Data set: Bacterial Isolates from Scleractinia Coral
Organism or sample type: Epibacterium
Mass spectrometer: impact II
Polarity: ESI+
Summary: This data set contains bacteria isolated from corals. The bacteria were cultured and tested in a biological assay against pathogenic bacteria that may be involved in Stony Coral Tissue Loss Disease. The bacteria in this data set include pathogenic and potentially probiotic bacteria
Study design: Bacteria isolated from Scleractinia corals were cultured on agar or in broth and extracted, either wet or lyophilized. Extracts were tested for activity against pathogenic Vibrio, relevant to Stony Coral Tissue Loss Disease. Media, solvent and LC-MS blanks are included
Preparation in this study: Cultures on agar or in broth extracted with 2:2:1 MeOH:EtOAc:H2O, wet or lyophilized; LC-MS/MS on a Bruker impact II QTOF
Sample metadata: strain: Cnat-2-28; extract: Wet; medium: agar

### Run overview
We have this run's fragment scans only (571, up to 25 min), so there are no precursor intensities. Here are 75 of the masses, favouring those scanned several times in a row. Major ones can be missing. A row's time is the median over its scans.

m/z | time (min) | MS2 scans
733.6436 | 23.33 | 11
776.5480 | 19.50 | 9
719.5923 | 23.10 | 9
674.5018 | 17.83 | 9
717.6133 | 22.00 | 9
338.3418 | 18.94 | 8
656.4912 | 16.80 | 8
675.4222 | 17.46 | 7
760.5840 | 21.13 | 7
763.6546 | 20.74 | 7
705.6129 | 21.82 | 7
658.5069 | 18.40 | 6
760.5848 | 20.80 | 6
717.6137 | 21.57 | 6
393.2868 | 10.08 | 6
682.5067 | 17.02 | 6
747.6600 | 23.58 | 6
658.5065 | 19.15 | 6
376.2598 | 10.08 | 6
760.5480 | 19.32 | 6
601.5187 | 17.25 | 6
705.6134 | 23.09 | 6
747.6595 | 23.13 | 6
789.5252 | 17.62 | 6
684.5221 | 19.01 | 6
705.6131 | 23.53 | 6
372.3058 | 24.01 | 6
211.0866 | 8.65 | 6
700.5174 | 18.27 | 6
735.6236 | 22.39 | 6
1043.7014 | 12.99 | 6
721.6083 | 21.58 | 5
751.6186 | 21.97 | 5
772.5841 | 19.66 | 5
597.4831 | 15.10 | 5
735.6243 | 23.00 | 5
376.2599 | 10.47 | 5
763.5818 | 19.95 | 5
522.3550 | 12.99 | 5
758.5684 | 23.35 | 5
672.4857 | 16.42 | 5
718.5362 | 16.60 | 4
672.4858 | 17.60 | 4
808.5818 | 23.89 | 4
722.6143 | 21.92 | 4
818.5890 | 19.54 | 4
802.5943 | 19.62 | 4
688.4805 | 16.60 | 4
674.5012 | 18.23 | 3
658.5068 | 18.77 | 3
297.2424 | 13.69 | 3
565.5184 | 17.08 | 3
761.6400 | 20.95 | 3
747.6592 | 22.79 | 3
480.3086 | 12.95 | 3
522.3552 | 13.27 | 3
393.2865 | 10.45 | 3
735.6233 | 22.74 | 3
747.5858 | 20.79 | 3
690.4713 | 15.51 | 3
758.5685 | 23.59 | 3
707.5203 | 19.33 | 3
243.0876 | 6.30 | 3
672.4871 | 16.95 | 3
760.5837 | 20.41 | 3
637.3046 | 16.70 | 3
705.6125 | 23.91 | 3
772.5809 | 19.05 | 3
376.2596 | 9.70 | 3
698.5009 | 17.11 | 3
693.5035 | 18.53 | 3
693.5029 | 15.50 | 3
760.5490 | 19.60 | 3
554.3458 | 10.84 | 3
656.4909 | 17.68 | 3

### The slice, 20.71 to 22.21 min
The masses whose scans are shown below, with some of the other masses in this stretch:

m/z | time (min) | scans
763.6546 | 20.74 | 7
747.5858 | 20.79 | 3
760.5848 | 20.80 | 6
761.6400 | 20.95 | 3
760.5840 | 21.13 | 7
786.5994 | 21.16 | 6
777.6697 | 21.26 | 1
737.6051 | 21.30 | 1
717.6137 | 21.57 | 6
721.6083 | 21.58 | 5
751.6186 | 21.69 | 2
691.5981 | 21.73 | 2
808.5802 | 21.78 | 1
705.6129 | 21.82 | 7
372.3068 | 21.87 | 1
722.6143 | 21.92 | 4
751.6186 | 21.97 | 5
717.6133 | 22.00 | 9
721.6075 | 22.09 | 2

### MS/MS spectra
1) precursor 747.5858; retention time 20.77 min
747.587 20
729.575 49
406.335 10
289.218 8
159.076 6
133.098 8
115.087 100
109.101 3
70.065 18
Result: Best ion formula, uncertain: C42H80N2NaO7+. Another ion of the same compound would help confirm this.
Peaks: m/z 747.587 precursor | m/z 729.575 C42H78N2NaO6+ (H2O lost) | m/z 289.218 C19H29O2+ | m/z 159.076 C6H11N2O3+ | m/z 115.087 C5H11N2O+ | m/z 70.065 C4H8N+

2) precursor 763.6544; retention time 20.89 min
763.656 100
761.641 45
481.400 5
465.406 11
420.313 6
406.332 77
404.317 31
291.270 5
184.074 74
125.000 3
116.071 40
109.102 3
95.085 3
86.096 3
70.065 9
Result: Low-mass fragments fit 116.071 C5H10NO2+, 70.065 C4H8N+.

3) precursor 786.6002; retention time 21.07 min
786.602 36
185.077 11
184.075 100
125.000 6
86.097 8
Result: Level 3: PC 36:2 | C44H84NO8P | [M+H]+.
Peaks: m/z 786.602 precursor | m/z 125.000 C2H6O4P+ | m/z 86.097 C5H12N+

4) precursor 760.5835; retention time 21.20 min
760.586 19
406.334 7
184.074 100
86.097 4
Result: Likely formula C42H82NO8P ([M+H]+, ion C42H83NO8P+). Likely class: Glycerophospholipids.
Peaks: m/z 760.586 precursor | m/z 406.334 C25H44NO3+ | m/z 184.074 C5H15NO4P+

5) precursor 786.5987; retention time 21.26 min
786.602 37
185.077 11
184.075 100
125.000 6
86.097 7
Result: Level 3: PC 36:2 | C44H84NO8P | [M+H]+.
Peaks: m/z 786.602 precursor | m/z 125.000 C2H6O4P+ | m/z 86.097 C5H12N+

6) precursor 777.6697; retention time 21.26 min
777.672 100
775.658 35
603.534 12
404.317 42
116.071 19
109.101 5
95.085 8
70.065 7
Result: Low-mass fragments fit 116.071 C5H10NO2+, 109.101 C8H13+, 95.085 C7H11+, 70.065 C4H8N+.

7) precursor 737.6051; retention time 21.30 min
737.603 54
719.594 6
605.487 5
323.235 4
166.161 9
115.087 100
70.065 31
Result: Low-mass fragments fit 115.087 C5H11N2O+, 70.065 C4H8N+. Candidate ion formulas, none certain: C43H81N2O7+ 0.48.

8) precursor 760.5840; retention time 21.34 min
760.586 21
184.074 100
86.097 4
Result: Likely formula C42H82NO8P ([M+H]+, ion C42H83NO8P+). A better scan would help confirm this.
Peaks: m/z 760.586 precursor | m/z 184.074 C5H15NO4P+

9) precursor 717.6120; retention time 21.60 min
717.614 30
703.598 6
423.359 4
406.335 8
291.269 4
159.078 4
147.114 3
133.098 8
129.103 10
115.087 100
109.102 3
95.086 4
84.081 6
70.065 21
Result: Likely formula C44H80N2O5 ([M+H]+, ion C44H81N2O5+).
Peaks: m/z 717.614 precursor | m/z 703.598 C43H79N2O5+ (CH2 lost) | m/z 291.269 C20H35O+ | m/z 133.098 C5H13N2O2+ | m/z 129.103 C6H13N2O+ | m/z 115.087 C5H11N2O+ | m/z 95.086 C7H11+ | m/z 84.081 C5H10N+ | m/z 70.065 C4H8N+
Candidates for C44H80N2O5 [M+H]+, with the chance of each: CCCCCCC=CCC=CCCCCCCCC(=O)OC(C=CCCCCCCCC)CCCCCCCCC(=O)NC(CCCN)C(=O)O: 45% | CCCCCCC=CCC=CCCCCCCCC(=O)OC(CCCC=CCCCCCCCC)CCCCCC(=O)NC(CCCN)C(=O)O (in silico): 3% | not listed: 52%

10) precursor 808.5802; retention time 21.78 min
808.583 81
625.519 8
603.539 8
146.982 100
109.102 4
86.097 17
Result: Likely formula C44H84NO8P ([M+Na]+, ion C44H84NNaO8P+).
Peaks: m/z 808.583 precursor | m/z 146.982 C2H5NaO4P+ | m/z 109.102 C8H13+ | m/z 86.097 C5H12N+

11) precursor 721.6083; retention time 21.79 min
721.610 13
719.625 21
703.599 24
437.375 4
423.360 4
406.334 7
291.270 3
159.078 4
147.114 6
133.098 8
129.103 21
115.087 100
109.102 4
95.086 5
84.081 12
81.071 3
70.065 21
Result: Likely formula C43H80N2O6 ([M+H]+, ion C43H81N2O6+).
Peaks: m/z 721.610 precursor | m/z 703.599 C43H79N2O5+ (H2O lost) | m/z 437.375 C26H49N2O3+ | m/z 406.334 C25H44NO3+ | m/z 147.114 C6H15N2O2+ | m/z 133.098 C5H13N2O2+ | m/z 129.103 C6H13N2O+ | m/z 115.087 C5H11N2O+ | m/z 109.102 C8H13+ | m/z 95.086 C7H11+ | m/z 84.081 C5H10N+ | m/z 70.065 C4H8N+

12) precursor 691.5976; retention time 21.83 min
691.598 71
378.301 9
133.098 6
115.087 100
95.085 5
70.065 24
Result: Likely formula C42H78N2O5 ([M+H]+, ion C42H79N2O5+).
Peaks: m/z 691.598 precursor | m/z 378.301 C23H40NO3+ | m/z 133.098 C5H13N2O2+ | m/z 115.087 C5H11N2O+ | m/z 95.085 C7H11+ | m/z 70.065 C4H8N+
Candidates for C42H78N2O5 [M+H]+, with the chance of each: CCCCCCCCC=CC(CCCCCCC(=O)NC(CCCN)C(=O)O)OC(=O)CCCCCCCC=CCCCCCCCCC: 10% | CCCCCC=CCC=CCCCCCCCC(=O)OC(CCCCCCCCCC)CCCCCCCC(=O)NC(CCCN)C(=O)O: 4% | not listed: 86%

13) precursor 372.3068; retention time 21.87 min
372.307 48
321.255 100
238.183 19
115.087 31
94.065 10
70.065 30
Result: Low-mass fragments fit 115.087 C5H11N2O+, 94.065 C6H8N+, 70.065 C4H8N+.

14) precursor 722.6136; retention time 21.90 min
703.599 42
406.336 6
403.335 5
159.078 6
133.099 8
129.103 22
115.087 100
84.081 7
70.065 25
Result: Likely formula C43H80N2O6 ([M+H]+, ion C43H81N2O6+). The selected precursor is its M+1 isotope peak.

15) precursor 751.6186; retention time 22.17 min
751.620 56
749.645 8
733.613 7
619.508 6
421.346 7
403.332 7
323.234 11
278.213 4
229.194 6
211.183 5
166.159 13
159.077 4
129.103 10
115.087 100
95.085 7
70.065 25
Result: Low-mass fragments fit 166.159 C11H20N+, 115.087 C5H11N2O+, 95.085 C7H11+, 70.065 C4H8N+. Candidate ion formulas, none certain: C44H83N2O7+ 0.14.

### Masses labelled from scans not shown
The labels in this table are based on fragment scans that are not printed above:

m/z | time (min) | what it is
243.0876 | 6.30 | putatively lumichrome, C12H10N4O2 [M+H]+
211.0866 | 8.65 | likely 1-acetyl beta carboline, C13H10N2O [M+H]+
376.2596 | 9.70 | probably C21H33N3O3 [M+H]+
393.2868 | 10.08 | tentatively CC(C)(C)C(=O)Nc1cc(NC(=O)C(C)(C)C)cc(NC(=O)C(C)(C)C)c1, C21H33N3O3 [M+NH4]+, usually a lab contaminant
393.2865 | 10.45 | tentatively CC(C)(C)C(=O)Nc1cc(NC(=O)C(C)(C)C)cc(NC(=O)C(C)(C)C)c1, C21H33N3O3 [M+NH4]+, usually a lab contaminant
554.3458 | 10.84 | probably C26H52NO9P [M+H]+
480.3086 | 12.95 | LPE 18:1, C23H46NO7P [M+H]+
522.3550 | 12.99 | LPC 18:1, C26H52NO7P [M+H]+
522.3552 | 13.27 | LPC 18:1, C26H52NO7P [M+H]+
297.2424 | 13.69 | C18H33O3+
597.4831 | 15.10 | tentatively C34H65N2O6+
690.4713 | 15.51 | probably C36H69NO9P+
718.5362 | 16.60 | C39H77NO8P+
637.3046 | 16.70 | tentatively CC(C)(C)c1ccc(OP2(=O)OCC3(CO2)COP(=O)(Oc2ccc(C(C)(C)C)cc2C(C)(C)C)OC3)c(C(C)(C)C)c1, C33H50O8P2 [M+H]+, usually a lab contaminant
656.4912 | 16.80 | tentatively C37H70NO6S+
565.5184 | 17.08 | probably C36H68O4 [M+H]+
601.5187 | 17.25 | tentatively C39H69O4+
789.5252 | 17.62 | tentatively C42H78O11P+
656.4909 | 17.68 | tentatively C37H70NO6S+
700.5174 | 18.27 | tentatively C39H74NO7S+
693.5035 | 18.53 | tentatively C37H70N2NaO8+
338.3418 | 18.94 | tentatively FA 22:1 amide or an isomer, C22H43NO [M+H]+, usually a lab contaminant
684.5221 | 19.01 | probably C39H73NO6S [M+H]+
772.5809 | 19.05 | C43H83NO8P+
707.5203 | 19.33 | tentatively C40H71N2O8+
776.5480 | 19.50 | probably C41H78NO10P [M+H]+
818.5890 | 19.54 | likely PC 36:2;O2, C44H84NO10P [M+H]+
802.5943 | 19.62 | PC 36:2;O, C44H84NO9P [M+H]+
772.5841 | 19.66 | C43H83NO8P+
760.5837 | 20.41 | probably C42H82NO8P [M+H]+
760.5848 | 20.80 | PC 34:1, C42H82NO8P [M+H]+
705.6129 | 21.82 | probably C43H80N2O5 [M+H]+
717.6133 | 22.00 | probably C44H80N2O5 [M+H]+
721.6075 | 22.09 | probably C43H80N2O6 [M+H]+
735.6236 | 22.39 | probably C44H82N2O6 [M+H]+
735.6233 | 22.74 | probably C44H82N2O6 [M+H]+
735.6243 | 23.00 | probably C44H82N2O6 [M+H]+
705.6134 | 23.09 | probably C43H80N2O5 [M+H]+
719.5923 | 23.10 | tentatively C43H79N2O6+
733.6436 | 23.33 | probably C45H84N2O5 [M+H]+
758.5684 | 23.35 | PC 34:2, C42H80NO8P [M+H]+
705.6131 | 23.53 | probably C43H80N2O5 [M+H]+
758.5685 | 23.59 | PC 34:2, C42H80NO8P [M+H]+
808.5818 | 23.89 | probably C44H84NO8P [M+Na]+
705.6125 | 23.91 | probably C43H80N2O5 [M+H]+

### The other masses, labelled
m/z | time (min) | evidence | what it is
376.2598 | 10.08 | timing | probably [M+H]+ of the molecule that gives 393.2868 (C21H33N3O3), usually a lab contaminant
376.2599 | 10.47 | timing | probably [M+H]+ of the molecule that gives 393.2865 (C21H33N3O3), usually a lab contaminant
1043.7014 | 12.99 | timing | probably [2M+H]+ of the molecule that gives 522.3550 (LPC 18:1)
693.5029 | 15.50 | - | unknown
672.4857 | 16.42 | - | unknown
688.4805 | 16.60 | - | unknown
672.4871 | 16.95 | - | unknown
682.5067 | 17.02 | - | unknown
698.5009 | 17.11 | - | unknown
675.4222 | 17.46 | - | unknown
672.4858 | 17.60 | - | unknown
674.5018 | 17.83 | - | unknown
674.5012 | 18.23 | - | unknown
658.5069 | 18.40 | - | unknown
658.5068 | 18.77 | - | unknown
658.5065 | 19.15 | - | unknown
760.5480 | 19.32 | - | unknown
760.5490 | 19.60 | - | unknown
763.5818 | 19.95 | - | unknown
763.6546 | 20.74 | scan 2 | unknown
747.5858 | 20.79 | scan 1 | tentatively C42H80N2NaO7+
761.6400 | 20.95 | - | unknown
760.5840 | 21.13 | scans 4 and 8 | probably C42H82NO8P [M+H]+
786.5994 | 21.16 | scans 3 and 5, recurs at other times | PC 36:2, C44H84NO8P [M+H]+ (perhaps background, or a peak's tail)
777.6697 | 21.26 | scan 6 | unknown
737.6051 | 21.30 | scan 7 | unknown
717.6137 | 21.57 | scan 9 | probably C44H80N2O5 [M+H]+
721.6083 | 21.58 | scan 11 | probably C43H80N2O6 [M+H]+
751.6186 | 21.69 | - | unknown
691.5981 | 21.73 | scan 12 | probably C42H78N2O5 [M+H]+
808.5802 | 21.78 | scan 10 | probably C44H84NO8P [M+Na]+
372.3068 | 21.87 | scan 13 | unknown
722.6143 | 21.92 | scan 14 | perhaps an isotope peak of C43H81N2O6+
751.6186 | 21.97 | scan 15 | unknown
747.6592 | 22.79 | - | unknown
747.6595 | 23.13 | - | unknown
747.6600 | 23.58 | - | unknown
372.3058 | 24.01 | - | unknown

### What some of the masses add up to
- At 10.08 min, 2 masses probably come from one molecule, tentatively CC(C)(C)C(=O)Nc1cc(NC(=O)C(C)(C)C)cc(NC(=O)C(C)(C)C)c1 (C21H33N3O3), usually a lab contaminant: 393.2868 [M+NH4]+ and 376.2598 [M+H]+.
- At 10.45 min, 2 masses probably come from one molecule, tentatively CC(C)(C)C(=O)Nc1cc(NC(=O)C(C)(C)C)cc(NC(=O)C(C)(C)C)c1 (C21H33N3O3), usually a lab contaminant: 393.2865 [M+NH4]+ and 376.2599 [M+H]+.
- At 12.99 min, 2 masses probably come from one molecule, LPC 18:1 (C26H52NO7P): 522.3550 [M+H]+ and 1043.7014 [2M+H]+.